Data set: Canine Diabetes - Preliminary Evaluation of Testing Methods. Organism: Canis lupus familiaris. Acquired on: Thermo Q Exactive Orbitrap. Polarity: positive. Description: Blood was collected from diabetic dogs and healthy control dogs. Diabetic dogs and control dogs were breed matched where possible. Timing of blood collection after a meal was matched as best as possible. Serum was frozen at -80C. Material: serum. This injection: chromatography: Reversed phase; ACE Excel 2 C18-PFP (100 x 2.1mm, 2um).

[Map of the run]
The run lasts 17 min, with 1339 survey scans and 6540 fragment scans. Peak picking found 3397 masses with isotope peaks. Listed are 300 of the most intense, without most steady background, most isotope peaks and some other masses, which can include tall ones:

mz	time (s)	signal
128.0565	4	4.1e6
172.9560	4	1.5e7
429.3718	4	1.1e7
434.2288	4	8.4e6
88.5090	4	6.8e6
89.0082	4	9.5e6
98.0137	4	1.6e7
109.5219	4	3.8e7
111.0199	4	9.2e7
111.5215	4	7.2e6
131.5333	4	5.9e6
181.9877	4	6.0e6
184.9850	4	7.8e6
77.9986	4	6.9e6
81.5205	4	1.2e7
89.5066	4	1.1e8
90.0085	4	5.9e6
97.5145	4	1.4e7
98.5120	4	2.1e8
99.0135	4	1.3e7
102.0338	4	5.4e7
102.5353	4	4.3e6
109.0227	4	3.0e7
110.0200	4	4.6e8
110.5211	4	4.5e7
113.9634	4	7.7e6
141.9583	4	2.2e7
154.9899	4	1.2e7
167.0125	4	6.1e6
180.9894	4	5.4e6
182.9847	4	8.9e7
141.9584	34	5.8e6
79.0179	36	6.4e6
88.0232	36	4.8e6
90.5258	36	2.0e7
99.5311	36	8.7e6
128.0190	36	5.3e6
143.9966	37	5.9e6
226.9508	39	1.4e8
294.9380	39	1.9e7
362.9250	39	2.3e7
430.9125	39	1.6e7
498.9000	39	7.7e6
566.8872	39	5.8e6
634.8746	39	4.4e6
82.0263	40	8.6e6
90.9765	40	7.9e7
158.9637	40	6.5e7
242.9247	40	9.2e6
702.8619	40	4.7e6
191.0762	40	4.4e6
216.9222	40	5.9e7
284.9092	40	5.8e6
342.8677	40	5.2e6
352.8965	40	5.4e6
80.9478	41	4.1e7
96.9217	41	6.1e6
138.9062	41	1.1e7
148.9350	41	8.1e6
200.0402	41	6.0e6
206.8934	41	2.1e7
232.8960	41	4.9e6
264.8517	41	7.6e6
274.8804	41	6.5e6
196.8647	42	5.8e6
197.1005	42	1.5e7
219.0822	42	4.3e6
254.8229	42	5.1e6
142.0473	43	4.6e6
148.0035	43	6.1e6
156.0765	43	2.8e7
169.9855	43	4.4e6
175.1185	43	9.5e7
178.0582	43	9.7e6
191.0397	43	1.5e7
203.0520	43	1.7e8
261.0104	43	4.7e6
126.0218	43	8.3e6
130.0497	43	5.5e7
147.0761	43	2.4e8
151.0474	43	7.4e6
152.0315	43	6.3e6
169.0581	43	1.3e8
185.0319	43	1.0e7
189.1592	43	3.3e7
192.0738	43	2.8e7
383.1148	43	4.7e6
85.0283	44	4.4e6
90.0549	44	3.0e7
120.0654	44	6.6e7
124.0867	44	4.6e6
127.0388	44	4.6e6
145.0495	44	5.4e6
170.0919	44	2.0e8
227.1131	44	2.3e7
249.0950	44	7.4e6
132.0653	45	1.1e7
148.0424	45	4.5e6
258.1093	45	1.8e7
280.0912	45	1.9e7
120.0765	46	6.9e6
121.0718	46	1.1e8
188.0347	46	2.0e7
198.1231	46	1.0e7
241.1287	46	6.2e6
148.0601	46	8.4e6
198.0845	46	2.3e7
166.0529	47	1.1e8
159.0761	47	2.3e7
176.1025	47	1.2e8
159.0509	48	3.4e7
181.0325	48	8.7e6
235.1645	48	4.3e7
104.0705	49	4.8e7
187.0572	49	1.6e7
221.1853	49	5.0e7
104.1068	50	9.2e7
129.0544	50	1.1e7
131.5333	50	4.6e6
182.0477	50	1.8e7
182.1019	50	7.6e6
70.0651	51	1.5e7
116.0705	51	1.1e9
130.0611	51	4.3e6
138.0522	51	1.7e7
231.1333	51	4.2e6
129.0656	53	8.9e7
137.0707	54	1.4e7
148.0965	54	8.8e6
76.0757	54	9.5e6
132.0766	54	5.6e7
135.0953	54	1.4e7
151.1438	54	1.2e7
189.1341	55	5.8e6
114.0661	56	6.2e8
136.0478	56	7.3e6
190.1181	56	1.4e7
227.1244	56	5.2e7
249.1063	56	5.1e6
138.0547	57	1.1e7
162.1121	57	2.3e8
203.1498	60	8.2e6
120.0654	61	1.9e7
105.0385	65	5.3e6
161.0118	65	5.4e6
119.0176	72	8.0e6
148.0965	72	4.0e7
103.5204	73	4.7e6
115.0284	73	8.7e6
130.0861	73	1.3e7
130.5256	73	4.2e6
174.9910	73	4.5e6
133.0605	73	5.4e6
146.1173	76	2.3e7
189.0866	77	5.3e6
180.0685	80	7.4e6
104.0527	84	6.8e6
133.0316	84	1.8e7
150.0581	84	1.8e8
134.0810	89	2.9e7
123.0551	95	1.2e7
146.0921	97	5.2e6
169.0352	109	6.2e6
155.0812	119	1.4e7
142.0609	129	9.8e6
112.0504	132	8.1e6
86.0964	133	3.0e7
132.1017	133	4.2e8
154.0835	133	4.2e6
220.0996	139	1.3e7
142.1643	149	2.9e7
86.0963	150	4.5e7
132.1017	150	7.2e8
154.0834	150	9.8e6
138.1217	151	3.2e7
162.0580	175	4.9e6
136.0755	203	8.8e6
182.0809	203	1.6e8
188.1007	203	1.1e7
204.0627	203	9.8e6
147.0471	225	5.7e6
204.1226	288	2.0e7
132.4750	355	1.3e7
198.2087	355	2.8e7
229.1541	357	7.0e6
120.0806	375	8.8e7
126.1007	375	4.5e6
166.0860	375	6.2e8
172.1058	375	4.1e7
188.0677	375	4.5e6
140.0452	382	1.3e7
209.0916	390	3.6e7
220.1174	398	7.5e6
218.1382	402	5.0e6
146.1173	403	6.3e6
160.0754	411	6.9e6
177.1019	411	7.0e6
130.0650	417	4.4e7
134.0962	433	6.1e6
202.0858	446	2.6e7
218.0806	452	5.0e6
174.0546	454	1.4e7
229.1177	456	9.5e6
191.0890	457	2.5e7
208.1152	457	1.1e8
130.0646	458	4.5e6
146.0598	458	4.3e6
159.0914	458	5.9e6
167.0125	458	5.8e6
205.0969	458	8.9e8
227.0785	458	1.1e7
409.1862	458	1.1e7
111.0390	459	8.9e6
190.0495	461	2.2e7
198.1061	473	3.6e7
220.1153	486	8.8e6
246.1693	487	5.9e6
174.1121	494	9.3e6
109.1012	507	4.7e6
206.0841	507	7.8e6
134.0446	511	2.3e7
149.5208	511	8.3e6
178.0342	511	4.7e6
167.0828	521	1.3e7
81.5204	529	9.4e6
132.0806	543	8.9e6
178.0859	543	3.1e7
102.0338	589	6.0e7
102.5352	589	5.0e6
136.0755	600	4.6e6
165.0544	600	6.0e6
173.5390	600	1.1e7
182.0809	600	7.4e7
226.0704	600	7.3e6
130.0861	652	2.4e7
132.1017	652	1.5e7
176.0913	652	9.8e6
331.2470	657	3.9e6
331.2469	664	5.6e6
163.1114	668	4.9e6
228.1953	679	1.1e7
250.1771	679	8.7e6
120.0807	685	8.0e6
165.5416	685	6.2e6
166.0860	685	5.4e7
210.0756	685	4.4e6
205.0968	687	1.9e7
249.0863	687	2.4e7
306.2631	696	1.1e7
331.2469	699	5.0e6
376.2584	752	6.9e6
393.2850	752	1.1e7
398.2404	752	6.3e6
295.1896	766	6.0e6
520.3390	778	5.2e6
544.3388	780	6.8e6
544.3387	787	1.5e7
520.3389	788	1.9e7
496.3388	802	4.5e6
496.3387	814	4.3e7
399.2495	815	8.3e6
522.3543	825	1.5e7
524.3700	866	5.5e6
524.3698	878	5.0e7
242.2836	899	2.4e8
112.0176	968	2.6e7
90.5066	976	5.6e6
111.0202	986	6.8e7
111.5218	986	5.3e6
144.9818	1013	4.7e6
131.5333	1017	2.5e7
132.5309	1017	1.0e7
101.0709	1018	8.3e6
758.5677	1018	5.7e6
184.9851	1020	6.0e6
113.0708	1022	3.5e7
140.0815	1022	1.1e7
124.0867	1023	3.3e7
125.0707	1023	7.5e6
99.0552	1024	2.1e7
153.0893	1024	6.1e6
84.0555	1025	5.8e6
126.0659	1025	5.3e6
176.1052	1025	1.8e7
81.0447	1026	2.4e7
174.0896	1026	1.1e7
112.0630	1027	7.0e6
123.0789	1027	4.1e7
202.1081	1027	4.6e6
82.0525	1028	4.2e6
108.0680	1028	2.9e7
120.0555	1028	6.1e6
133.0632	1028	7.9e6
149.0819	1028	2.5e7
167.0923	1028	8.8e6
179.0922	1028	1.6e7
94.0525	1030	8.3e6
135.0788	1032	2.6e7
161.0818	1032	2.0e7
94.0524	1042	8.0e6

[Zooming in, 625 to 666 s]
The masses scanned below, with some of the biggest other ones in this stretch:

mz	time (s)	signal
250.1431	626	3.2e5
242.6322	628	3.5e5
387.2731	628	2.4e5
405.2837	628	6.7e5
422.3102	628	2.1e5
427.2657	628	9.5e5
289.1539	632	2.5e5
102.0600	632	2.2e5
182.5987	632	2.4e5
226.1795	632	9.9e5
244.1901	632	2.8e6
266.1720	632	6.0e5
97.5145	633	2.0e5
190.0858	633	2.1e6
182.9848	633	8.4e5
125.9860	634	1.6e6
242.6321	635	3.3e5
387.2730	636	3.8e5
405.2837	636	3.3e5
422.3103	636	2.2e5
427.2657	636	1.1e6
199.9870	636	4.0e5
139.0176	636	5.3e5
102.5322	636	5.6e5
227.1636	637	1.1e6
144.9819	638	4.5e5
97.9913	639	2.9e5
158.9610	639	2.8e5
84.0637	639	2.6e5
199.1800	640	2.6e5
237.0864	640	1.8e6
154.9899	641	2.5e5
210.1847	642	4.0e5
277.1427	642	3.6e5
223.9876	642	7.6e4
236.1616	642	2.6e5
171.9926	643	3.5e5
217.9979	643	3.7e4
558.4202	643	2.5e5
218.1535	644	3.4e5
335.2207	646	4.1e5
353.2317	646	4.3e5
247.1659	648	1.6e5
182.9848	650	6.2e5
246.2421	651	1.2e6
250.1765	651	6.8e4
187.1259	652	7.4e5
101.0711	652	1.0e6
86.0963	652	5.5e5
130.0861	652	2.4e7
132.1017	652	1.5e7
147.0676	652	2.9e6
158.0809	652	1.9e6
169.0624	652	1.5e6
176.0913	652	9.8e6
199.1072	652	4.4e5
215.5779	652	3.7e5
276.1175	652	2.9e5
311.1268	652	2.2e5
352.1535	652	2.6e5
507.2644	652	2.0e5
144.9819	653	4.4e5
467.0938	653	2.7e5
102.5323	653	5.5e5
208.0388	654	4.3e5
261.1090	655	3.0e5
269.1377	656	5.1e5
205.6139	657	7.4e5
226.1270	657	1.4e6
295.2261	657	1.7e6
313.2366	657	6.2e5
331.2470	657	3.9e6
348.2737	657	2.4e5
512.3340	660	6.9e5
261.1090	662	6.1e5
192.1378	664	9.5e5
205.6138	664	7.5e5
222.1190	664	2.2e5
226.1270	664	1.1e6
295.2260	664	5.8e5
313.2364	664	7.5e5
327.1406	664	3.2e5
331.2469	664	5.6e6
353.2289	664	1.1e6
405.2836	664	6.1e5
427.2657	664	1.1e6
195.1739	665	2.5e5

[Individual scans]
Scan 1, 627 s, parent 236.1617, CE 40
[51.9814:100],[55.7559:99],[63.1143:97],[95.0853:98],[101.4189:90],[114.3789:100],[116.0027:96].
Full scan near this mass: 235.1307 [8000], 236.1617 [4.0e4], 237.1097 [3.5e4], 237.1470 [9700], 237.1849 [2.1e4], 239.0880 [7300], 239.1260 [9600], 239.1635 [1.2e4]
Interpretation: The ion is C12H23NNaO2+. Another ion of the same compound would help confirm this. Much of the strong signal is not assigned to this ion.

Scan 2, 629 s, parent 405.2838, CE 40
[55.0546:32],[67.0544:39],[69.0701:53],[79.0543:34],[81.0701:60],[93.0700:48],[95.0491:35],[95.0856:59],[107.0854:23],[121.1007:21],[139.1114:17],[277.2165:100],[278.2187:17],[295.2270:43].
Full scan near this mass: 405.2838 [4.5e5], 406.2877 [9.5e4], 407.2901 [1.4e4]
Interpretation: C21H41O7+; most likely C21H40O7 as [M+H]+. No structure assigned. Confidence 0.97. Likely class: Fatty Acyls.
Peak assignments: 55.0546 C4H7+ | 67.0544 C5H7+ | 69.0701 C5H9+ | 79.0543 C6H7+ | 81.0701 C6H9+ | 93.0700 C7H9+ | 95.0491 C6H7O+ | 95.0856 C7H11+ | 107.0854 C8H11+ | 121.1007 C9H13+ | 139.1114 C9H15O+ | 277.2165 C18H29O2+ | 295.2270 C18H31O3+

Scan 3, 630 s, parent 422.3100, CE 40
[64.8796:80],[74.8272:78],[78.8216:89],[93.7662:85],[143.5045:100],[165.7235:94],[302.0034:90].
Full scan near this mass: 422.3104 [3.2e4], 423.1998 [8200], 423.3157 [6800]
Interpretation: The ion is C21H44NO7+. A better scan would help confirm this. Much of the strong signal is not assigned to this ion.

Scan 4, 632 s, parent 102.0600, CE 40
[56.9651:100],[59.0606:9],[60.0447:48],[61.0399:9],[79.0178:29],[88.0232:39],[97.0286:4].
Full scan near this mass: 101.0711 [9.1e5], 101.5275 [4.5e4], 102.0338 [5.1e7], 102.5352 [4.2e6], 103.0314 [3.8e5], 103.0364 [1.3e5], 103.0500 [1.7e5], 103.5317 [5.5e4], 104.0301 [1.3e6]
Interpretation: Formula: undetermined. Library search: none. The spectrum may be mixed.

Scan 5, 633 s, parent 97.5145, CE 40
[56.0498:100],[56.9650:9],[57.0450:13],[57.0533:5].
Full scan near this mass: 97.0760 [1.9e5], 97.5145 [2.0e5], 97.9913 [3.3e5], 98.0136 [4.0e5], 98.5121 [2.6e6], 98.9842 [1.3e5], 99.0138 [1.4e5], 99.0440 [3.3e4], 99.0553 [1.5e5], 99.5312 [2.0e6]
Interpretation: Formula: undetermined. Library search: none. The spectrum may be mixed.

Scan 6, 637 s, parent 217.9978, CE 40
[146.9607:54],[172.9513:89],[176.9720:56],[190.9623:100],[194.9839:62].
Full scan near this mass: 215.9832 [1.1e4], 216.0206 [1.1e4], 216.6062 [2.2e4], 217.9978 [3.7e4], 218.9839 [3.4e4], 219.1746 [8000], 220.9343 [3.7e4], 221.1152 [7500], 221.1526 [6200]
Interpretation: Likely inorganic or metal-containing ion. Confidence 0.80.

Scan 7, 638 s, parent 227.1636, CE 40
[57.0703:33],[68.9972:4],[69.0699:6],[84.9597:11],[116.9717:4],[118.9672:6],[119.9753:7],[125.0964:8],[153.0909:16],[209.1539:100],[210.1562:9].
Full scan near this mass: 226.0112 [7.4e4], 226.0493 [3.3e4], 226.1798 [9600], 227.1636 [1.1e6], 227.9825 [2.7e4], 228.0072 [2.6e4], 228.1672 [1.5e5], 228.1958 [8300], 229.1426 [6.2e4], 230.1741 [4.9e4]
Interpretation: C13H23O3+; most likely C13H22O3 as [M+H]+. No structure assigned. Confidence 0.96.
Peak assignments: 57.0703 C4H9+ | 69.0699 C5H9+ | 125.0964 C8H13O+ | 153.0909 C9H13O2+ | 209.1539 C13H21O2+

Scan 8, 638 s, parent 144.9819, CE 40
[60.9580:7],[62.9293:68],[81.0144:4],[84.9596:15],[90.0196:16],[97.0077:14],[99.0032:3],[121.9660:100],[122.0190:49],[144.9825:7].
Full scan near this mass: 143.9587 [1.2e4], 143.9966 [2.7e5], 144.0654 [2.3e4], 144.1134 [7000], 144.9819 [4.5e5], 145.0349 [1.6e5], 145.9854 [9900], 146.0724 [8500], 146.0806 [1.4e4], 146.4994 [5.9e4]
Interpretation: Likely inorganic or metal-containing ion. A better scan would help confirm this. Confidence 0.78.

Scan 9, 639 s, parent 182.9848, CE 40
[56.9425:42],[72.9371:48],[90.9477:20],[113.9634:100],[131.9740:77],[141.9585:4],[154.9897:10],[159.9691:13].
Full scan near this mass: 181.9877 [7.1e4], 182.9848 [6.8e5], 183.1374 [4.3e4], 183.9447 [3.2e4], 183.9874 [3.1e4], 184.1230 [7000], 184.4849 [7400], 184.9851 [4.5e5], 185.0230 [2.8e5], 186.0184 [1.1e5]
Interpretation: Likely inorganic or metal-containing ion. Confidence 0.80.

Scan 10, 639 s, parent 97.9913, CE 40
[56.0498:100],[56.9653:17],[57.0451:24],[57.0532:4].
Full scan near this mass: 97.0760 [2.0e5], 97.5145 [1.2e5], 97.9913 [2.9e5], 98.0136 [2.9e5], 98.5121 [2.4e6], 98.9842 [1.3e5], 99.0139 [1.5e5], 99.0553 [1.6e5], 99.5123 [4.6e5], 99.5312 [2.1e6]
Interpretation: Formula: undetermined. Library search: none. The spectrum may be mixed.

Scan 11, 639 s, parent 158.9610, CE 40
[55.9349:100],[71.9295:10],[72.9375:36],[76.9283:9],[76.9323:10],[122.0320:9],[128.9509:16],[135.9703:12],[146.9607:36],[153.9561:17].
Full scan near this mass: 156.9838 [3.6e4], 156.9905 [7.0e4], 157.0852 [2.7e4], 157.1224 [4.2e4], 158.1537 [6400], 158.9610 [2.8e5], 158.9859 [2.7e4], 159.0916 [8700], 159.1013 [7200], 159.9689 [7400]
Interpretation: Likely inorganic or metal-containing ion. Confidence 0.80.

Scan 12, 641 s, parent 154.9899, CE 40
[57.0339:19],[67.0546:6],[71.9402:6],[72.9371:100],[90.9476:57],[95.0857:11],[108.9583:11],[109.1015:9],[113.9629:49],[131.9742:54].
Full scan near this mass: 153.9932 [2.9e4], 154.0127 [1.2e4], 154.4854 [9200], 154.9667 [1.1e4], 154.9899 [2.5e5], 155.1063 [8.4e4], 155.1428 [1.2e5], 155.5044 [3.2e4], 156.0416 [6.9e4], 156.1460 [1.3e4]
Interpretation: Likely inorganic or metal-containing ion. Confidence 0.80. The spectrum may be mixed.

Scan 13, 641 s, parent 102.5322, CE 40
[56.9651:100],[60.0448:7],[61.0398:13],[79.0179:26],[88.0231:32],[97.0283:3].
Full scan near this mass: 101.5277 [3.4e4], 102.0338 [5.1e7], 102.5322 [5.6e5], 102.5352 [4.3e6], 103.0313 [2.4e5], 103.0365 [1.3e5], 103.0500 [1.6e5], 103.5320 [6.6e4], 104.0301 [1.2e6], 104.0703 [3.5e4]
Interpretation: Formula: undetermined. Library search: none. The spectrum may be mixed.

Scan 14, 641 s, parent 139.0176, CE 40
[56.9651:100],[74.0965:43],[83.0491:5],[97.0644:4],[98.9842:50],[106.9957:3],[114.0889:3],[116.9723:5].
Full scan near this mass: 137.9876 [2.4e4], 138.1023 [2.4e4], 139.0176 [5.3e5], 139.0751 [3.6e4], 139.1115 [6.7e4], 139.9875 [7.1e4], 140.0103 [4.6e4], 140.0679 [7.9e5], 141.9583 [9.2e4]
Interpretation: Likely inorganic or metal-containing ion. Confidence 0.80.

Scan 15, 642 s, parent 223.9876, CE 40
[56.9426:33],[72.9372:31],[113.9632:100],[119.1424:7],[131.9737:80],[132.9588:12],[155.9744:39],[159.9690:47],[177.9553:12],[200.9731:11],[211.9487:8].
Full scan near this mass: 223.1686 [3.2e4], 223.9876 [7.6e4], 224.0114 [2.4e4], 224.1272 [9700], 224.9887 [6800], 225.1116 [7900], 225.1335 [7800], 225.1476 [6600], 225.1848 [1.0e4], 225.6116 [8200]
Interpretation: Likely inorganic or metal-containing ion. Confidence 0.80.

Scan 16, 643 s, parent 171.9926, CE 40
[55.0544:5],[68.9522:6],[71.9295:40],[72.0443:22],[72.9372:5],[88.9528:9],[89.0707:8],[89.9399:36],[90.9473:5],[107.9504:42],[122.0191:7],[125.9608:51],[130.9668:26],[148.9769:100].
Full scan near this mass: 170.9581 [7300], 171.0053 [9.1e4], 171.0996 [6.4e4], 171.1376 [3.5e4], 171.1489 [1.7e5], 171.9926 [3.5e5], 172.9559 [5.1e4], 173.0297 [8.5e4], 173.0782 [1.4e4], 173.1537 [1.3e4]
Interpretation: Likely inorganic or metal-containing ion. Confidence 0.80.

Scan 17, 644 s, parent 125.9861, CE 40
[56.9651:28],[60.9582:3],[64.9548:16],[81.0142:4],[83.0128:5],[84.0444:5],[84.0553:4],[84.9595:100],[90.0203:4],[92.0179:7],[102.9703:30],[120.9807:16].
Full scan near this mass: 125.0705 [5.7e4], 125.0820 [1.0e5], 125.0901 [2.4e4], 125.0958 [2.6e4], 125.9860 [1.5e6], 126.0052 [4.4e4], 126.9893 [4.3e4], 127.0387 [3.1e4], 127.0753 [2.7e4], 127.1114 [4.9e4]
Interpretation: Likely inorganic or metal-containing ion. Confidence 0.80.

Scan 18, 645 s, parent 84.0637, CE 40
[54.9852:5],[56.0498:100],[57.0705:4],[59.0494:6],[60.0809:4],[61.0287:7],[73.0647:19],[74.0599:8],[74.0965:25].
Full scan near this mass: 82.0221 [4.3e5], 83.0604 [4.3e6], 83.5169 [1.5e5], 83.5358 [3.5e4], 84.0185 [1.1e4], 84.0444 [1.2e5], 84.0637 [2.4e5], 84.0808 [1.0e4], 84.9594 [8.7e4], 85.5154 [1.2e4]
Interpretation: Formula: undetermined. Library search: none. The spectrum may be mixed.

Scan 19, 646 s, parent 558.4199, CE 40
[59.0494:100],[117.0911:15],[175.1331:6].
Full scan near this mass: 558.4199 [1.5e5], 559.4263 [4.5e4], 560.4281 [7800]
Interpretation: PPG (9), CC(O)COC(C)COC(C)COC(C)COC(C)COC(C)COC(C)COC(C)COC(C)CO; C27H56O10, [M+NH4]+. No standard was run. Confidence 0.97.
Possible structures for C27H56O10 [M+NH4]+ (probability): PPG (9), CC(O)COC(C)COC(C)COC(C)COC(C)COC(C)COC(C)COC(C)COC(C)CO: 0.97 | something else: 0.03
Peak assignments: 59.0494 C3H7O+ | 117.0911 C6H13O2+ | 175.1331 C9H19O3+

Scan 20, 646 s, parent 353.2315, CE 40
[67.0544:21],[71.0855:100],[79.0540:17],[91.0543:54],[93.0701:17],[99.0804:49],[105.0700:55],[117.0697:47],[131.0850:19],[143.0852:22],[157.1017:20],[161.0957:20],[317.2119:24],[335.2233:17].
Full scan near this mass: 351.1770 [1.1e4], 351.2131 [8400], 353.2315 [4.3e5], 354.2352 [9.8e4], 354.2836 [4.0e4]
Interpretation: The ion is C20H33O5+. Confidence 1.00.
Peak assignments: 67.0544 C5H7+ | 71.0855 C5H11+ | 79.0540 C6H7+ | 91.0543 C7H7+ | 93.0701 C7H9+ | 99.0804 C6H11O+ | 105.0700 C8H9+ | 117.0697 C9H9+ | 131.0850 C10H11+ | 143.0852 C11H11+ | 157.1017 C12H13+ | 161.0957 C11H13O+ | 317.2119 C20H29O3+

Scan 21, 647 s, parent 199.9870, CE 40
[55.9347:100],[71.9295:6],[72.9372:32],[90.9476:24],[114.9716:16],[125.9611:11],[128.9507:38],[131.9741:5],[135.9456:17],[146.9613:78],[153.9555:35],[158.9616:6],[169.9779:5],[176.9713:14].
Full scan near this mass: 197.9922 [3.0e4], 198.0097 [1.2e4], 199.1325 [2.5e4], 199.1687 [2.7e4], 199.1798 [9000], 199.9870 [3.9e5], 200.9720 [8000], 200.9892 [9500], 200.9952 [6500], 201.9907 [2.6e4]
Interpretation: Likely inorganic or metal-containing ion. Confidence 0.80.

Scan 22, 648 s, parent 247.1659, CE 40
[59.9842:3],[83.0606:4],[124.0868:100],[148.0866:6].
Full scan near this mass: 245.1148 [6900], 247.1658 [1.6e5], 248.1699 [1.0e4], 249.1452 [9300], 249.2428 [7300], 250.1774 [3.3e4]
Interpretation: Tentative composition C12H19N6+. Confidence 0.74.
Peak assignments: 124.0868 C6H10N3+ | 148.0866 C8H10N3+

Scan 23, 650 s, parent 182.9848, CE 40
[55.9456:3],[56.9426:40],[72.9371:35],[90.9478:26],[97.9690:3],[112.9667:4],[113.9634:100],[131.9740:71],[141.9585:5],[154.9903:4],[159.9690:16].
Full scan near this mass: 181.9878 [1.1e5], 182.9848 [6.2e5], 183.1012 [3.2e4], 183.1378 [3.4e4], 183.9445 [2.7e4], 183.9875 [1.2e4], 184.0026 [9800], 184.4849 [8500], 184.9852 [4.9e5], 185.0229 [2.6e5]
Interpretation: Likely inorganic or metal-containing ion. Confidence 0.80.

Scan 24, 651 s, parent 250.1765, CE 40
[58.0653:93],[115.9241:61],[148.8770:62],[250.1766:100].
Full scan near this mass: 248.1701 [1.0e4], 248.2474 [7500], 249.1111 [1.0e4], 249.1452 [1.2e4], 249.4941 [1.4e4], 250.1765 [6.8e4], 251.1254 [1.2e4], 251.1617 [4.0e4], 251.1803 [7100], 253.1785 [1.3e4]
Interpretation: Tentative composition C13H25NNaO2+. Another ion of the same compound would help confirm this.

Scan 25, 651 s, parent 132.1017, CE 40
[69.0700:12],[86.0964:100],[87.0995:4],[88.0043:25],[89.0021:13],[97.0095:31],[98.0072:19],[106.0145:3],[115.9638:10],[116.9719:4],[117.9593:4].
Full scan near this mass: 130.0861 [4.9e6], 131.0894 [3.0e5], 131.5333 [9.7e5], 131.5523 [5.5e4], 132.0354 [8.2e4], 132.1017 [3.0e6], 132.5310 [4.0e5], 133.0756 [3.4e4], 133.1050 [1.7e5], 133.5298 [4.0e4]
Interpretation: C6H14NO2+; most likely C6H13NO2 as [M+H]+. No structure assigned. Confidence 0.99.
Possible structures for C6H13NO2 [M+H]+ (probability): Leucine, CC(C)CC(N)C(=O)O: 0.10 | Isoleucine, CCC(C)C(N)C(=O)O: 0.06 | Norleucine, CCCCC(N)C(=O)O: 0.04 | something else: 0.80
Peak assignments: 69.0700 C5H9+ | 86.0964 C5H12N+

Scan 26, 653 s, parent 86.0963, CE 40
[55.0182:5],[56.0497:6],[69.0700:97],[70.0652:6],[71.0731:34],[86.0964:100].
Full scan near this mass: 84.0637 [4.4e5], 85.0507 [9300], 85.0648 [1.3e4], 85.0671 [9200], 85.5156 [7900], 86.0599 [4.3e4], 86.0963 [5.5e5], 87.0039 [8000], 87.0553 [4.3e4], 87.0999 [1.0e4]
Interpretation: The ion is C5H12N+. A better scan would help confirm this. Confidence 0.98.
Peak assignments: 56.0497 C3H6N+ | 69.0700 C5H9+ | 70.0652 C4H8N+ | 86.0964 C5H12N+ (precursor)

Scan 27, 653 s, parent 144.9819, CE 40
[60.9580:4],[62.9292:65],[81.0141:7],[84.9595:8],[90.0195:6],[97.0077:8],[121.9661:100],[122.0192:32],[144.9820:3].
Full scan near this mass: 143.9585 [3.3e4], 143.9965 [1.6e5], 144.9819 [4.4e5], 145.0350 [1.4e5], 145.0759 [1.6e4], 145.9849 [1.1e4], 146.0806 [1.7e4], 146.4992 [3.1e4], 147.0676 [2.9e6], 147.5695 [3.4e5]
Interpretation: Likely inorganic or metal-containing ion. Confidence 0.80.

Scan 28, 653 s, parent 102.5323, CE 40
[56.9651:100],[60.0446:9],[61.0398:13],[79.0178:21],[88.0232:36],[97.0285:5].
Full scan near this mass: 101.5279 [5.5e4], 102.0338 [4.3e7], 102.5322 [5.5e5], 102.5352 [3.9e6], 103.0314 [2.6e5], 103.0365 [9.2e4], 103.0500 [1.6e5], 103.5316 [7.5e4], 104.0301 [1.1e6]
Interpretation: Formula: undetermined. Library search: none. The spectrum may be mixed.

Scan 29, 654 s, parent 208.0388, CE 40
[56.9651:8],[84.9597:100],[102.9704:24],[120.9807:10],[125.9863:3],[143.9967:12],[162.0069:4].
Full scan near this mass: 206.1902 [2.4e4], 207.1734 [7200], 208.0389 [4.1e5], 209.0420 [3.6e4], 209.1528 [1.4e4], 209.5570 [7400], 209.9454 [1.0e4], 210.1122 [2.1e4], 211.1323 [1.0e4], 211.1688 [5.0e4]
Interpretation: Likely inorganic or metal-containing ion. Confidence 0.80.

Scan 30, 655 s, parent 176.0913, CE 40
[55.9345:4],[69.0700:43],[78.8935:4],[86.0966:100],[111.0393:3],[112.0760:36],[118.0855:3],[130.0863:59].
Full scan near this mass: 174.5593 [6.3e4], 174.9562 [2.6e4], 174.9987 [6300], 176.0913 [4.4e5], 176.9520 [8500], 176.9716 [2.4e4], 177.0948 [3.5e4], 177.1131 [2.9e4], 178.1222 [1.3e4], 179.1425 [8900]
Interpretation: C7H14NO4+; most likely C7H13NO4 as [M+H]+. No structure assigned. Confidence 0.98.
Peak assignments: 69.0700 C5H9+ | 86.0966 C5H12N+ | 112.0760 C6H10NO+ | 130.0863 C6H12NO2+

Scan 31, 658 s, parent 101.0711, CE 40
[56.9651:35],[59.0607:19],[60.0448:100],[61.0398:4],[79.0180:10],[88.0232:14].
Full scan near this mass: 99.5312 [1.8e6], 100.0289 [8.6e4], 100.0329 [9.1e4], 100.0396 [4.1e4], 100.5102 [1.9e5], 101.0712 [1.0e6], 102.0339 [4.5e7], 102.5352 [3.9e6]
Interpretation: Tentative composition C4H9N2O+. Confidence 0.88.
Peak assignments: 59.0607 C2H7N2+ | 60.0448 C2H6NO+

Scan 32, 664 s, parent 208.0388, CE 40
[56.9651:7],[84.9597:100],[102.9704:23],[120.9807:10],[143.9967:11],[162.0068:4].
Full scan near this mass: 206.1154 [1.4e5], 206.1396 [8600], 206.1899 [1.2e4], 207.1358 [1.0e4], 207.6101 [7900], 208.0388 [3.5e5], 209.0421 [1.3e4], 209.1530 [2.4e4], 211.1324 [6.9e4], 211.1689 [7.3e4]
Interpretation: Likely inorganic or metal-containing ion. Confidence 0.80.

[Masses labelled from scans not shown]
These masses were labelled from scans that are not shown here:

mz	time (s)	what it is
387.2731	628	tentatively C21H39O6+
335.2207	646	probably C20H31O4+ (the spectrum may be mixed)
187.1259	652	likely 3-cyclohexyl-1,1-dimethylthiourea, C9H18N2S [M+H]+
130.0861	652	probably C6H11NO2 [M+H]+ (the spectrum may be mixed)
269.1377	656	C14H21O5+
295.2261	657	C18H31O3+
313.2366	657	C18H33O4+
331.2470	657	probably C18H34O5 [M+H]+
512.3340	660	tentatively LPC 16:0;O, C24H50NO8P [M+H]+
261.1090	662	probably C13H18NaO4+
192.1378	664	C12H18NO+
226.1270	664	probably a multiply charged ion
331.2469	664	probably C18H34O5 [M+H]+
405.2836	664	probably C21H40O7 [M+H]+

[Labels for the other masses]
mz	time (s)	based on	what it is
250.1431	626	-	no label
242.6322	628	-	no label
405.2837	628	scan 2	probably C21H40O7 [M+H]+
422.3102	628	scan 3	probably C21H44NO7+ (the spectrum may be mixed)
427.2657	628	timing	probably [M+Na]+ of the molecule that gives 405.2837 (C21H40O7)
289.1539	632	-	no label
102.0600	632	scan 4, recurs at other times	no label (perhaps background, or a peak's tail)
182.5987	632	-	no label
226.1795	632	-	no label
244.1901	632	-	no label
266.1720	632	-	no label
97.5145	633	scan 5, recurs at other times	no label (perhaps background, or a peak's tail)
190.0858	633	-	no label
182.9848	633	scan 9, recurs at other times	probably an inorganic or metal-containing ion (perhaps background, or a peak's tail)
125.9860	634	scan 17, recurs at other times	probably an inorganic or metal-containing ion (perhaps background, or a peak's tail)
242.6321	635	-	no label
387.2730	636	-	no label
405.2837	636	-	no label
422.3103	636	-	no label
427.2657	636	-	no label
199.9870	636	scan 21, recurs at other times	probably an inorganic or metal-containing ion (perhaps background, or a peak's tail)
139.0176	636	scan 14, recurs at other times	probably an inorganic or metal-containing ion (perhaps background, or a peak's tail)
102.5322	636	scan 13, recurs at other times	no label (perhaps background, or a peak's tail)
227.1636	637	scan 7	probably C13H22O3 [M+H]+
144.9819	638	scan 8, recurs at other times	probably an inorganic or metal-containing ion (perhaps background, or a peak's tail)
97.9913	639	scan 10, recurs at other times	no label (perhaps background, or a peak's tail)
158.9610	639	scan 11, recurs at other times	probably an inorganic or metal-containing ion (perhaps background, or a peak's tail)
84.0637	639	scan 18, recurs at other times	no label (perhaps background, or a peak's tail)
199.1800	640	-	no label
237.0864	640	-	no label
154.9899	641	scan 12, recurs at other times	probably an inorganic or metal-containing ion (perhaps background, or a peak's tail)
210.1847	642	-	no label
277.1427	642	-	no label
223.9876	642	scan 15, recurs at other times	probably an inorganic or metal-containing ion (perhaps background, or a peak's tail)
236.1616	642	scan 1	probably C12H23NNaO2+ (the spectrum may be mixed)
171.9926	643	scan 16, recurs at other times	probably an inorganic or metal-containing ion (perhaps background, or a peak's tail)
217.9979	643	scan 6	probably an inorganic or metal-containing ion
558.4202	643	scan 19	PPG (9), C27H56O10 [M+NH4]+, usually a lab contaminant
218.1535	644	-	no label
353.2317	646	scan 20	C20H33O5+
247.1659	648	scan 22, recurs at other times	tentatively C12H19N6+ (perhaps background, or a peak's tail)
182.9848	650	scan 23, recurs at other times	probably an inorganic or metal-containing ion (perhaps background, or a peak's tail)
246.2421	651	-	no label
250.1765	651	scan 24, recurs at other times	tentatively C13H25NNaO2+ (perhaps background, or a peak's tail)
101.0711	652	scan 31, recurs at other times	tentatively C4H9N2O+ (perhaps background, or a peak's tail)
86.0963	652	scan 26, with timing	C5H12N+, probably an in-source fragment of the molecule that gives 176.0913 (C7H13NO4)
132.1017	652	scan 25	probably C6H13NO2 [M+H]+
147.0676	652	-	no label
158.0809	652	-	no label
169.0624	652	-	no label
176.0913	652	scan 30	probably C7H13NO4 [M+H]+
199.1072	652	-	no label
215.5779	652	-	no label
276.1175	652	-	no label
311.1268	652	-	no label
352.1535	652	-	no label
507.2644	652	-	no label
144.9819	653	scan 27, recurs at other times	probably an inorganic or metal-containing ion (perhaps background, or a peak's tail)
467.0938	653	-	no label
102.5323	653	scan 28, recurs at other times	no label (perhaps background, or a peak's tail)
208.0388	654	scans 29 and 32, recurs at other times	probably an inorganic or metal-containing ion (perhaps background, or a peak's tail)
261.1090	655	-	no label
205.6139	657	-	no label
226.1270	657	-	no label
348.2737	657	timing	probably [M+NH4]+ of the molecule that gives 331.2470 (C18H34O5)
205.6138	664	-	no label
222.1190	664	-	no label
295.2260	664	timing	probably [M+H-2H2O]+ of the molecule that gives 331.2469 (C18H34O5)
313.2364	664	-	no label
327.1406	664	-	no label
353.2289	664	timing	probably [M+Na]+ of the molecule that gives 331.2469 (C18H34O5)
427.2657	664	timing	probably [M+Na]+ of the molecule that gives 405.2836 (C21H40O7)
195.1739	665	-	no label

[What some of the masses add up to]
- At 628 s, 2 masses probably come from one molecule, C21H40O7: 405.2837 [M+H]+ and 427.2657 [M+Na]+.
- At 652 s, 2 masses probably come from one molecule, C7H13NO4: 176.0913 [M+H]+ and 86.0963 fragment.
- At 657 s, 2 masses probably come from one molecule, C18H34O5: 331.2470 [M+H]+ and 348.2737 [M+NH4]+.
- At 664 s, 3 masses probably come from one molecule, C18H34O5: 331.2469 [M+H]+, 353.2289 [M+Na]+ and 295.2260 [M+H-2H2O]+.
- At 664 s, 2 masses probably come from one molecule, C21H40O7: 405.2836 [M+H]+ and 427.2657 [M+Na]+.